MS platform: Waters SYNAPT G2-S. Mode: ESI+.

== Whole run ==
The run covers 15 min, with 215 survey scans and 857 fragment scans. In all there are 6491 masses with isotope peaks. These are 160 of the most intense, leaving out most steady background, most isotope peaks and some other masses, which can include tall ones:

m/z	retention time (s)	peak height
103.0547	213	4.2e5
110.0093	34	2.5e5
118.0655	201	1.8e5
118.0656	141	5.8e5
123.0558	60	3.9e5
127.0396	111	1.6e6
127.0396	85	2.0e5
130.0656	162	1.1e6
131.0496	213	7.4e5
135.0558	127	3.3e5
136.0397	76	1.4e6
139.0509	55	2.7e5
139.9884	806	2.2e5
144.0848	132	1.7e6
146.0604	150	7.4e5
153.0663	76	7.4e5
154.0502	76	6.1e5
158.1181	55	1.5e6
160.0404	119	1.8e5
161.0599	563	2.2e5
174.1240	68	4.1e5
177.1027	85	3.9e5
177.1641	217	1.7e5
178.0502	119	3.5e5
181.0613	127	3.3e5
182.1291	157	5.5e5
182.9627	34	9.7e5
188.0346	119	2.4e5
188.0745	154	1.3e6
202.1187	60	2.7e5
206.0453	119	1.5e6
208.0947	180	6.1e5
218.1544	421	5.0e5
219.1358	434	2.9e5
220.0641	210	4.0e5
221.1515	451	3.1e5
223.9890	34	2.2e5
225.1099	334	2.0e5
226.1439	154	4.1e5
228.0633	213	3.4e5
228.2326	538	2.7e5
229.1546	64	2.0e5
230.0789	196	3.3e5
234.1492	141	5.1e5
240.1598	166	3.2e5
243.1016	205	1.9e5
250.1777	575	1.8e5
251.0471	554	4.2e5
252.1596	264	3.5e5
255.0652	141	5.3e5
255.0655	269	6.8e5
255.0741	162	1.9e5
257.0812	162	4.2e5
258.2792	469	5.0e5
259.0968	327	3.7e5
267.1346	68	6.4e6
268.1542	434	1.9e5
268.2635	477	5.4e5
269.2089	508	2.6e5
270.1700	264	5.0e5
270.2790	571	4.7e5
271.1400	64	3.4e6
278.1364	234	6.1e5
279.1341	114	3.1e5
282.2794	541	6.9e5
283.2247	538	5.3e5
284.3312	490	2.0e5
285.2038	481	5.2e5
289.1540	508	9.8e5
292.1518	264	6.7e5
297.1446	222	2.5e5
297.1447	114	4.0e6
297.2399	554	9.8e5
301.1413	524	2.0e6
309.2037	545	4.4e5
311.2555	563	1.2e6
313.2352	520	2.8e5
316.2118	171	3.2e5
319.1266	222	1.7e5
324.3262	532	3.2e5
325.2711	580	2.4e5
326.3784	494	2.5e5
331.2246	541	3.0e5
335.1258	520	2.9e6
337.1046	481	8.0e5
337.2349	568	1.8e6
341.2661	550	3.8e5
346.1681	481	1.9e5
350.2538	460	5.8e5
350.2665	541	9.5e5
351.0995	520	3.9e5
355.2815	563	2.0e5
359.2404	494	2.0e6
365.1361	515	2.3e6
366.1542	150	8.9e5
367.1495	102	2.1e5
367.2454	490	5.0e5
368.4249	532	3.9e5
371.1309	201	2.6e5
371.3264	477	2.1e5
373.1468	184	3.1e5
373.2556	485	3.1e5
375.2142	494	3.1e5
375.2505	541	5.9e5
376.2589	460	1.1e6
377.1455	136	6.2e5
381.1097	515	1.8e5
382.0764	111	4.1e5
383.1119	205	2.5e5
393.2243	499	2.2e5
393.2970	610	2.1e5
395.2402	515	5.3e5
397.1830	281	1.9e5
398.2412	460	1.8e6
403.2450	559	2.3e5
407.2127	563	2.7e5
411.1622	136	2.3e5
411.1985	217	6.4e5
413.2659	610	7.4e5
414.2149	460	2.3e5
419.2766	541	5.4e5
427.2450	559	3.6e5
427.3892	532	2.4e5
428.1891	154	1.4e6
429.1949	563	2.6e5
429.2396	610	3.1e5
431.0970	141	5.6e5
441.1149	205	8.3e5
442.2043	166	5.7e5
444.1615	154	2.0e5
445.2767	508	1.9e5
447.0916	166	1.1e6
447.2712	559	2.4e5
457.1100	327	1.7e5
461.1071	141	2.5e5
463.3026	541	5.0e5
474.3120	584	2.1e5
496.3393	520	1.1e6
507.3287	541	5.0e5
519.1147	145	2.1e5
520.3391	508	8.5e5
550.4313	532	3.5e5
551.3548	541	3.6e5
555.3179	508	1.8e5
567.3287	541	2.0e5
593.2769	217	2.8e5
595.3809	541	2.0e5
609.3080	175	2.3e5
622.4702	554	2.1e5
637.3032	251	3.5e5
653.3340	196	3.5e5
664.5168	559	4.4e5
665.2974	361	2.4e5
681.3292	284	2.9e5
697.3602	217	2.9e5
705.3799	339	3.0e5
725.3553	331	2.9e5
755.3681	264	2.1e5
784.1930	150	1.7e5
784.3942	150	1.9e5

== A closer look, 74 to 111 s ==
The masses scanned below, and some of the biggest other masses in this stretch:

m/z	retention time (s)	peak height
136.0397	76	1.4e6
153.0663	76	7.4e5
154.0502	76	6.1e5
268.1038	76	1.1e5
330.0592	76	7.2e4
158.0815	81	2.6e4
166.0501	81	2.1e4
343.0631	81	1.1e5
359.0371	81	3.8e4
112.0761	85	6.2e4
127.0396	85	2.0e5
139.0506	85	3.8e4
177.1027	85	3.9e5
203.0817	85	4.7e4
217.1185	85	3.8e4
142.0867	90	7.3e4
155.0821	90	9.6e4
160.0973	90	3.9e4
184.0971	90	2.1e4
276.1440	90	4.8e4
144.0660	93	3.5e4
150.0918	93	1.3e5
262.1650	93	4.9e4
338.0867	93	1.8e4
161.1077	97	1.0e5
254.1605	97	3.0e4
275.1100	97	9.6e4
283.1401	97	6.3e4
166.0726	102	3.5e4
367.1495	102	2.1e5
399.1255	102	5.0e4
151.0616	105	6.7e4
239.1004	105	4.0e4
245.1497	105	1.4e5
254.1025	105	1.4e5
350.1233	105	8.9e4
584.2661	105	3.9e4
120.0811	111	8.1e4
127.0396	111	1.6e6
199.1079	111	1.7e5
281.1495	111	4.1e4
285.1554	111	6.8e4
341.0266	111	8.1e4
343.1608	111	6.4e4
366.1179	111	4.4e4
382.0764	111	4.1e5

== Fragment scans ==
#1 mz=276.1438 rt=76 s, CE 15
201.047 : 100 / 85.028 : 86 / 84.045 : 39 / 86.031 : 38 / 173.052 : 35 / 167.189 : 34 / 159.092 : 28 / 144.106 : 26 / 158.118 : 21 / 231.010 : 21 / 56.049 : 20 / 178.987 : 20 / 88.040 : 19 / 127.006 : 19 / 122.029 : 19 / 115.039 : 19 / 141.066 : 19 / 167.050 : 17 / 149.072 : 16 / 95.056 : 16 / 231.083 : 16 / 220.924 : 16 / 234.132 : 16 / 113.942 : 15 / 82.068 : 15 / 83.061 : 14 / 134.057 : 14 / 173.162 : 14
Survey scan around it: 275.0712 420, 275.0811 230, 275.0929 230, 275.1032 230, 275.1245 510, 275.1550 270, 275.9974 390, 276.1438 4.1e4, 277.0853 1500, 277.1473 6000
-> Ion formula probably C12H22NO6+. A better scan would help confirm this. Some main peaks are unassigned, so the spectrum may be mixed.

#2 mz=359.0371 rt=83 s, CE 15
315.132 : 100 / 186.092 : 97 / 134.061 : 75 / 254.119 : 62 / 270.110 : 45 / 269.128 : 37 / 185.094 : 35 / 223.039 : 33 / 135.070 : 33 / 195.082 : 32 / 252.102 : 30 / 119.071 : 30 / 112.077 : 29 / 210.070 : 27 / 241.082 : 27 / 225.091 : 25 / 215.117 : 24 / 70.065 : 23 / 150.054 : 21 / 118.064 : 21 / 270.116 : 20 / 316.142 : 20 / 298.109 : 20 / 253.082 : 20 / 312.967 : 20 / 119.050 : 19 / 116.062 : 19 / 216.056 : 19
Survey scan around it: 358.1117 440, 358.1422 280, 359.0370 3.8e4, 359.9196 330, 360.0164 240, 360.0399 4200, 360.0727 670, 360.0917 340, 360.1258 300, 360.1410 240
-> Fragments with one fitting formula: 119.071 C5H11O3+, 70.065 C4H8N+. Often a marker: 70.065 (proline immonium); isomers are possible. Formula: undetermined. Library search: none.

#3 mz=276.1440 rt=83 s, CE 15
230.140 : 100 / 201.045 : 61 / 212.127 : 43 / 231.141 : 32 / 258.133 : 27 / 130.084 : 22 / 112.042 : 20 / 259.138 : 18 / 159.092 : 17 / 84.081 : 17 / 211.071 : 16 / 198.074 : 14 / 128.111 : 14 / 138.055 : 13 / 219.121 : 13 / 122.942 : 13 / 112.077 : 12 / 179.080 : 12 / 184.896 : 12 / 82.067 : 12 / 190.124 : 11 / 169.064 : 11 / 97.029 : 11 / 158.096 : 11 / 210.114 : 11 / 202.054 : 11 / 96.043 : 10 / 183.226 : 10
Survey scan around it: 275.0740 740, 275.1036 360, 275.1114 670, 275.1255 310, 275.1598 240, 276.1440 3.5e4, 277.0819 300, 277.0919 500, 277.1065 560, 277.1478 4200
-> Ion formula probably C12H22NO6+.

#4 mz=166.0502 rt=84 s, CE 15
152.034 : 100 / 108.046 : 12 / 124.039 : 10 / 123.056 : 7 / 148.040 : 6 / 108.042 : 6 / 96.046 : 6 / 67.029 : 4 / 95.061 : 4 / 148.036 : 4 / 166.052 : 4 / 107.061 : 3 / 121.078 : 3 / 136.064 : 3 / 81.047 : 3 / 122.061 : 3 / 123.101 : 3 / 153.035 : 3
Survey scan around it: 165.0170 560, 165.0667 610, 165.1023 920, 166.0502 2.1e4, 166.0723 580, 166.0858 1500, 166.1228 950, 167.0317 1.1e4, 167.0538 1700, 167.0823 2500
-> Ion C8H8NO3+, likely [M+H]+ of C8H7NO3; structure open. (p = 0.71).
Structure candidates for C8H7NO3 [M+H]+, most likely first:
  methyl 6-formylpyridine-2-carboxylate, COC(=O)c1cccc(C=O)n1 0.15
  4-methoxyfuro[3,2-c]pyridin-3-one, COc1nccc2c1C(=O)CO2 0.13
  5-acetyl-6-iminocyclohex-2-ene-1,4-dione, CC(=O)C1C(=N)C(=O)C=CC1=O 0.05
  not listed 0.67
Fragment ions:
  96.046: C5H6NO+
  108.046: C6H6NO+
  124.039: C6H6NO2+
  148.040: C8H6NO2+
  152.034: C7H6NO3+
  166.052: precursor

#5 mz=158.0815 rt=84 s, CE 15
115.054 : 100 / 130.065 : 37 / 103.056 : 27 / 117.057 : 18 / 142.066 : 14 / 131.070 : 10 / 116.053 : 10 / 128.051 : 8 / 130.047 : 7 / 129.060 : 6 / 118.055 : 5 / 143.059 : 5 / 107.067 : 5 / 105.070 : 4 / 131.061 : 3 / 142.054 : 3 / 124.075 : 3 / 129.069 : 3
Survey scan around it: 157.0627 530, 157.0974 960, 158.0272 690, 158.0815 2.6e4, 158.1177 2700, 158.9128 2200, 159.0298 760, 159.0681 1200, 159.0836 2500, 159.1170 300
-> Ion formula probably C7H12NO3+. This ion alone may not settle the call. Some main peaks are unassigned, so the spectrum may be mixed.

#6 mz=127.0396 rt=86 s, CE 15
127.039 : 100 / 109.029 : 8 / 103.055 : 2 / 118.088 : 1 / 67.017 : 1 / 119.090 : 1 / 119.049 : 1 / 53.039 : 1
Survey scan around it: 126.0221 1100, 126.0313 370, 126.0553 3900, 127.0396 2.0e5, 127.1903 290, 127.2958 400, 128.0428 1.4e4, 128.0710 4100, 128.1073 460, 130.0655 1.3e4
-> Composition C6H7O3+; not identified further. (p = 0.97).
Fragment ions:
  53.039: C4H5+
  67.017: C4H3O+
  109.029: C6H5O2+
  127.039: precursor

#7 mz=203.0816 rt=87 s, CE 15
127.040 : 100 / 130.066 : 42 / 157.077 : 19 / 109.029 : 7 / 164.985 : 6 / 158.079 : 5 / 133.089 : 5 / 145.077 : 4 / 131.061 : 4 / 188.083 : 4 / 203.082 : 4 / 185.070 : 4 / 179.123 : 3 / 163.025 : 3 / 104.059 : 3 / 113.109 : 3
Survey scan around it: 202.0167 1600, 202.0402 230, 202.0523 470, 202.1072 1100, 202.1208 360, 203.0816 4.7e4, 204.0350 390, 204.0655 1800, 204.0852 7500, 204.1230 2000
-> Ion formula probably C11H11N2O2+. Some main peaks are unassigned, so the spectrum may be mixed.

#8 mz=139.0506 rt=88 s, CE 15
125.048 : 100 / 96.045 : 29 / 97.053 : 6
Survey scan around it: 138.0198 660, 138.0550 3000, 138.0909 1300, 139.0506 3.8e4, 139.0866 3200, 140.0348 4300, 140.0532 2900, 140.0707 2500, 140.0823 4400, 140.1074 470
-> Ion formula probably C6H7N2O2+.

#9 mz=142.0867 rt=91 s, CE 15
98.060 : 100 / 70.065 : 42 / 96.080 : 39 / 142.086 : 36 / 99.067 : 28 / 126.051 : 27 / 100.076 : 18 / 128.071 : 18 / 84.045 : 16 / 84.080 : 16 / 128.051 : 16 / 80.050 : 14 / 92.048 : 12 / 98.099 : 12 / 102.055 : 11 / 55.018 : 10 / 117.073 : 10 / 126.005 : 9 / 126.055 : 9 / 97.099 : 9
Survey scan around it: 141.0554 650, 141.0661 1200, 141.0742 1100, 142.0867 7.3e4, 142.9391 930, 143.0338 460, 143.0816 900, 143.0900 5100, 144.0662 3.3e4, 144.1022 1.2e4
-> Ion formula probably C7H12NO2+. (p = 0.90).
Fragment ions:
  55.018: C3H3O+
  70.065: C4H8N+
  80.050: C5H6N+
  84.045: C4H6NO+
  84.080: C5H10N+
  92.048: C6H6N+
  96.080: C6H10N+
  98.060: C5H8NO+
  100.076: C5H10NO+
  102.055: C4H8NO2+
  126.055: C6H8NO2+
  128.071: C6H10NO2+
  142.086: precursor

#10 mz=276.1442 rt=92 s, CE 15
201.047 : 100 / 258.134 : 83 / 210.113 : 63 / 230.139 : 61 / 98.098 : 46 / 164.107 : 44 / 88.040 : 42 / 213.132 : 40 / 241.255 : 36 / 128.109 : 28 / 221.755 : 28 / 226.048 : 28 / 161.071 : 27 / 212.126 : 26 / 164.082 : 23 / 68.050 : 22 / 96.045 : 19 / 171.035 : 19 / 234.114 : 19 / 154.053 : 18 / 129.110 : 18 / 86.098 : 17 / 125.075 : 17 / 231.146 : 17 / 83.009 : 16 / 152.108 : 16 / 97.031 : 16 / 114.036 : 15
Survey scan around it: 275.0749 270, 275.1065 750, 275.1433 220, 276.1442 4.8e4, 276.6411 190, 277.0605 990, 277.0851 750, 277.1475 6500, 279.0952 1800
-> Composition C12H22NO6+; not identified further. A better scan would help confirm this. (p = 0.94).
Fragment ions:
  68.050: C4H6N+
  88.040: C3H6NO2+
  96.045: C5H6NO+
  98.098: C6H12N+
  128.109: C7H14NO+
  152.108: C9H14NO+
  164.107: C10H14NO+
  210.113: C11H16NO3+
  230.139: C11H20NO4+
  258.134: C12H20NO5+

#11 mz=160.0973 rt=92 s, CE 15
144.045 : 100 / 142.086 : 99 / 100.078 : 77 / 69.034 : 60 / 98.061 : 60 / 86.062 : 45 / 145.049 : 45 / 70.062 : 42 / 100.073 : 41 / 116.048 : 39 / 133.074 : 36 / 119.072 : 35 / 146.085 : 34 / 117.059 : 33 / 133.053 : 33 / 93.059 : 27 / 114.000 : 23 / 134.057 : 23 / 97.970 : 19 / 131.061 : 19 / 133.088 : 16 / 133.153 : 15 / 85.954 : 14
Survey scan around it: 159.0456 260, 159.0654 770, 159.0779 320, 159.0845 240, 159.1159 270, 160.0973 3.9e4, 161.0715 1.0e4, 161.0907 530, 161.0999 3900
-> Ion formula probably C7H14NO3+. Some main peaks are unassigned, so the spectrum may be mixed.

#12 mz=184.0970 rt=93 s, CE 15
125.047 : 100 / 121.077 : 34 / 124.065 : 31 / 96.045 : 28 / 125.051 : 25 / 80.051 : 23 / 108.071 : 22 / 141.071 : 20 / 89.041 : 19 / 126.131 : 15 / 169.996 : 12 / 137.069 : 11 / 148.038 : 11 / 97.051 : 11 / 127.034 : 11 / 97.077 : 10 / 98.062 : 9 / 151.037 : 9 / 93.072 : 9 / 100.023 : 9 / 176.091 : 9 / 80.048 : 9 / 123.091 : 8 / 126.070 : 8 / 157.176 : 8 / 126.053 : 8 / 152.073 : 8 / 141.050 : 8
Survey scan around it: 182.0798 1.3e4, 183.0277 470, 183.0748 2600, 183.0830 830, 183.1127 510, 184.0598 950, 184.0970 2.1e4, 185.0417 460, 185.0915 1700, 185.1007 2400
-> Ion formula probably C9H14NO3+. Some main peaks are unassigned, so the spectrum may be mixed.

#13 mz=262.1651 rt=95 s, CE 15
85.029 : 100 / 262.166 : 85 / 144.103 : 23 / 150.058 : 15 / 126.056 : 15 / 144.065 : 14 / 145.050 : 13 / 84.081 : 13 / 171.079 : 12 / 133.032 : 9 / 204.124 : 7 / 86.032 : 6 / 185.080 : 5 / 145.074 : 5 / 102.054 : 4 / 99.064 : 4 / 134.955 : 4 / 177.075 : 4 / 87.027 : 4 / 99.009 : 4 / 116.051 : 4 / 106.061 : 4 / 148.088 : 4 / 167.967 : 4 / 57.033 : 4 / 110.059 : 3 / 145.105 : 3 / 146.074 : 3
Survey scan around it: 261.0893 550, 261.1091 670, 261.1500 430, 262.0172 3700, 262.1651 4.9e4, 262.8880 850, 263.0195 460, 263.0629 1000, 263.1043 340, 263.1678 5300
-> Fragments are those of a acylcarnitine. Mass fits CAR 5:0;O, C12H23NO5, as [M+H]+.
Fragment ions:
  84.081: C5H10N+
  85.029: C4H5O2+
  99.009: C4H3O3+
  102.054: C4H8NO2+
  126.056: C6H8NO2+
  144.065: C6H10NO3+
  144.103: C7H14NO2+
  145.050: C6H9O4+
  177.075: C7H13O5+
  185.080: C9H13O4+
  204.124: C9H18NO4+
  262.166: precursor

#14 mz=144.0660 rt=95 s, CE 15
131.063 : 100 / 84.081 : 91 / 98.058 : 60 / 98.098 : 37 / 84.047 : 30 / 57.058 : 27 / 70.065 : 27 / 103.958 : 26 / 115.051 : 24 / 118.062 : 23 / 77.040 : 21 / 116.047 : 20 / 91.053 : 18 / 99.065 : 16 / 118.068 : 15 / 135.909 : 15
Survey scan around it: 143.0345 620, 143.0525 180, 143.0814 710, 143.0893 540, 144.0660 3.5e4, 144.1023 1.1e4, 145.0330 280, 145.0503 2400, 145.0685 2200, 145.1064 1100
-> Appears at about the same time as scan 13, whose fragments include this mass, so it may be a piece broken off in the ion source. Going by this scan only: Ion formula probably C6H10NO3+.

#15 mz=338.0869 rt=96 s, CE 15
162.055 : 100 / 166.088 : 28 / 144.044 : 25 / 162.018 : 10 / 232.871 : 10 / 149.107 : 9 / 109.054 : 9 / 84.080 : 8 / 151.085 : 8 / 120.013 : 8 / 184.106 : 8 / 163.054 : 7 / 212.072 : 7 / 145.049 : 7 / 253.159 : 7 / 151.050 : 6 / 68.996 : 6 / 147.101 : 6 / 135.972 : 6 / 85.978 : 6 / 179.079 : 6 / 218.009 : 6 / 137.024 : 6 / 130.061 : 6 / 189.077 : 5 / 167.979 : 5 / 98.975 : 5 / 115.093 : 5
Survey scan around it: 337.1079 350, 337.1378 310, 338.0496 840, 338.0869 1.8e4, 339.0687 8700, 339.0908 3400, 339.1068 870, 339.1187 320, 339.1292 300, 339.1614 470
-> Mass differences fit C6H8O6 to 162.055. Fragments with one fitting formula: 84.080 C5H10N+. Formula: undetermined. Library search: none.

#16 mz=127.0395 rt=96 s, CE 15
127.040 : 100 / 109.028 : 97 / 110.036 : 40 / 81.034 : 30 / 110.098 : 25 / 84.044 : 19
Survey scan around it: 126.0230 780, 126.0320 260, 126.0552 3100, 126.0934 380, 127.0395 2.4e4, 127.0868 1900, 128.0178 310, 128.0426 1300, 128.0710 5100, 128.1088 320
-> Composition C6H7O3+; not identified further. (p = 1.00).
Fragment ions:
  81.034: C5H5O+
  109.028: C6H5O2+
  127.040: precursor

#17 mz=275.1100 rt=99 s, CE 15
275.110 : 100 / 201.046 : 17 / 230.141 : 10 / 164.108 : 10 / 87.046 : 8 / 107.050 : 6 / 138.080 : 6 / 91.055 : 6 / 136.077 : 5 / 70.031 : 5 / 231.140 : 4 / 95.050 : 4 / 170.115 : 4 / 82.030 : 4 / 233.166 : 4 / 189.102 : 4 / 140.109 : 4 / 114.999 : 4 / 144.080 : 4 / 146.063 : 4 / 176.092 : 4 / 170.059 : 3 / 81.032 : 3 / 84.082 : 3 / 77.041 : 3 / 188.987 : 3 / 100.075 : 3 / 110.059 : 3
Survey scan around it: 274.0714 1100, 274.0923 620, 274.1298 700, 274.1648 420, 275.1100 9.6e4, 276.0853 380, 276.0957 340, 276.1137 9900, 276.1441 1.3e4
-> Fragments with one fitting formula: 140.109 C8H14NO+, 91.055 C7H7+, 87.046 C4H7O2+, 82.030 C4H4NO+. Often a marker: 91.055 (benzyl or tropylium); isomers are possible. Formula: undetermined. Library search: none.

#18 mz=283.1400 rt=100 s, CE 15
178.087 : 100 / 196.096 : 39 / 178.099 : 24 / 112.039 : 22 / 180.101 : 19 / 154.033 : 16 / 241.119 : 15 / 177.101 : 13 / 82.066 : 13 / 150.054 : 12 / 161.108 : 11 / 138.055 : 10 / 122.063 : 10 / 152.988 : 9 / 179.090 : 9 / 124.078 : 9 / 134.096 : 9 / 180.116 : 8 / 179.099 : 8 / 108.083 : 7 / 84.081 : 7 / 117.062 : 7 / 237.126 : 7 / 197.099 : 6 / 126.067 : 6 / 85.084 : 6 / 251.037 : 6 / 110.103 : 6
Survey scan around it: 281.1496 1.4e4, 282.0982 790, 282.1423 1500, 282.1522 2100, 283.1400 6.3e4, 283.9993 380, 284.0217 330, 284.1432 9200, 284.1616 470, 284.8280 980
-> Ion C12H19N4O4+, likely [M+H]+ of C12H18N4O4; structure open. A better scan would help confirm this. (p = 0.85).
Fragment ions:
  82.066: C5H8N+
  84.081: C5H10N+
  108.083: C7H10N+
  126.067: C5H8N3O+
  134.096: C9H12N+
  161.108: C10H13N2+
  178.087: C10H12NO2+
  178.099: C9H12N3O+
  241.119: C11H17N2O4+

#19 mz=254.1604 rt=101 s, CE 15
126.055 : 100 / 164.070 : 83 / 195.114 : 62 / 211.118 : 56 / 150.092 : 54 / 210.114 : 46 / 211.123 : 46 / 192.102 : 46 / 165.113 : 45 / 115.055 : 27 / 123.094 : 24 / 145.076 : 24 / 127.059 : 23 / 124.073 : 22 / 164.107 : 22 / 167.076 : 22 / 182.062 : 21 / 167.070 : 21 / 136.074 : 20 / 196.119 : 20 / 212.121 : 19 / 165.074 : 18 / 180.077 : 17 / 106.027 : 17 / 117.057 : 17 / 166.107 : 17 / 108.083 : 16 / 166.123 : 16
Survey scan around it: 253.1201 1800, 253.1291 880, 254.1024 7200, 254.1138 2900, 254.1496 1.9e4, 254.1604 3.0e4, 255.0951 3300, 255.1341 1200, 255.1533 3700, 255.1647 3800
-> Formula: undetermined. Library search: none. The spectrum may be mixed.

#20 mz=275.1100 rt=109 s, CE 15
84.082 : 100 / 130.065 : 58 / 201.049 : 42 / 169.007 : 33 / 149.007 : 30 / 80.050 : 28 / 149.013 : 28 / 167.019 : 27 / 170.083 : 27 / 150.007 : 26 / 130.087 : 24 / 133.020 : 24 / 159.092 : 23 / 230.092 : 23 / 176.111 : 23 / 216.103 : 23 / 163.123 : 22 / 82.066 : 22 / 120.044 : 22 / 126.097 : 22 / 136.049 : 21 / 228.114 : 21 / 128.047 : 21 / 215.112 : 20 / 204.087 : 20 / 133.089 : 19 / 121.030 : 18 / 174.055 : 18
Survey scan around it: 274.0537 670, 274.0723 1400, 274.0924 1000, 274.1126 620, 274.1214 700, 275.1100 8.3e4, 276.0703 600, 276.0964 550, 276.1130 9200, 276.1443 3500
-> Fragments with one fitting formula: 84.082 C5H10N+, 82.066 C5H8N+. Often a marker: 84.082 (lysine or pipecolate immonium); isomers are possible. Formula: undetermined. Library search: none.

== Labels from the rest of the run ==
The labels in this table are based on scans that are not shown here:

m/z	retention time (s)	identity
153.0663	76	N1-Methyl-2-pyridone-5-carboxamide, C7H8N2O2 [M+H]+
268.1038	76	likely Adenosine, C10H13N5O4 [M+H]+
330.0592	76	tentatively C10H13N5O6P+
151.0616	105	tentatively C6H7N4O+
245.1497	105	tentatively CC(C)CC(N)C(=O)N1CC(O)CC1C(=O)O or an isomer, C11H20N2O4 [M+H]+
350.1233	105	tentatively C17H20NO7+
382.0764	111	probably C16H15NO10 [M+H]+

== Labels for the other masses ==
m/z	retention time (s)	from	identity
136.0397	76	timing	probably [M+H-NH3]+ of the molecule that gives 153.0663 (N1-Methyl-2-pyridone-5-carboxamide)
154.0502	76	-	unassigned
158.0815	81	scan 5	tentatively C7H12NO3+ (the spectrum may be mixed)
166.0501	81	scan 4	probably C8H7NO3 [M+H]+
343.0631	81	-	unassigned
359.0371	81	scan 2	unassigned
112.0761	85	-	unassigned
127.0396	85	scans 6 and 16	C6H7O3+
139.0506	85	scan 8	tentatively C6H7N2O2+
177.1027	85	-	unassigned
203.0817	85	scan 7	tentatively C11H11N2O2+ (the spectrum may be mixed)
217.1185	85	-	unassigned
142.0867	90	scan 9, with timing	C7H12NO2+, probably an in-source fragment of the molecule that gives 160.0973 (tentatively C7H14NO3+)
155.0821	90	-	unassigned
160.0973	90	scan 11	tentatively C7H14NO3+ (the spectrum may be mixed)
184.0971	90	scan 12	tentatively C9H14NO3+ (the spectrum may be mixed)
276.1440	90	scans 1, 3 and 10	tentatively C12H22NO6+ (the spectrum may be mixed)
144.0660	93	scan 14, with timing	C6H10NO3+, probably an in-source fragment of the molecule that gives 262.1650 (CAR 5:0;O)
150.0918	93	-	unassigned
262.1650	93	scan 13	CAR 5:0;O, C12H23NO5 [M+H]+
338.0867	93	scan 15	unassigned
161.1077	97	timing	probably an in-source fragment of the molecule that gives 283.1401 (C12H18N4O4)
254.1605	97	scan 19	unassigned
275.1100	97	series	likely an ethoxylated polymer, one of a series 44.026 Da apart in neutral mass
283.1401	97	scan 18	probably C12H18N4O4 [M+H]+
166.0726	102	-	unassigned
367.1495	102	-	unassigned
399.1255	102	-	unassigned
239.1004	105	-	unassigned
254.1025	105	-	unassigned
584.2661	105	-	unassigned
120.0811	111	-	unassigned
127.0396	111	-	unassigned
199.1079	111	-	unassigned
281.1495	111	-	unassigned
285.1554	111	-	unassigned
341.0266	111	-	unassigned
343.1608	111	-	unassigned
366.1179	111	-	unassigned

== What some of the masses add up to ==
- At 76 s, 2 masses probably come from one molecule, N1-Methyl-2-pyridone-5-carboxamide (C7H8N2O2): 153.0663 [M+H]+ and 136.0397 [M+H-NH3]+.
- At 93 s, 2 masses probably come from one molecule, CAR 5:0;O (C12H23NO5): 262.1650 [M+H]+ and 144.0660 fragment.
- At 97 s, 2 masses probably come from one molecule, C12H18N4O4: 283.1401 [M+H]+ and 161.1077 fragment.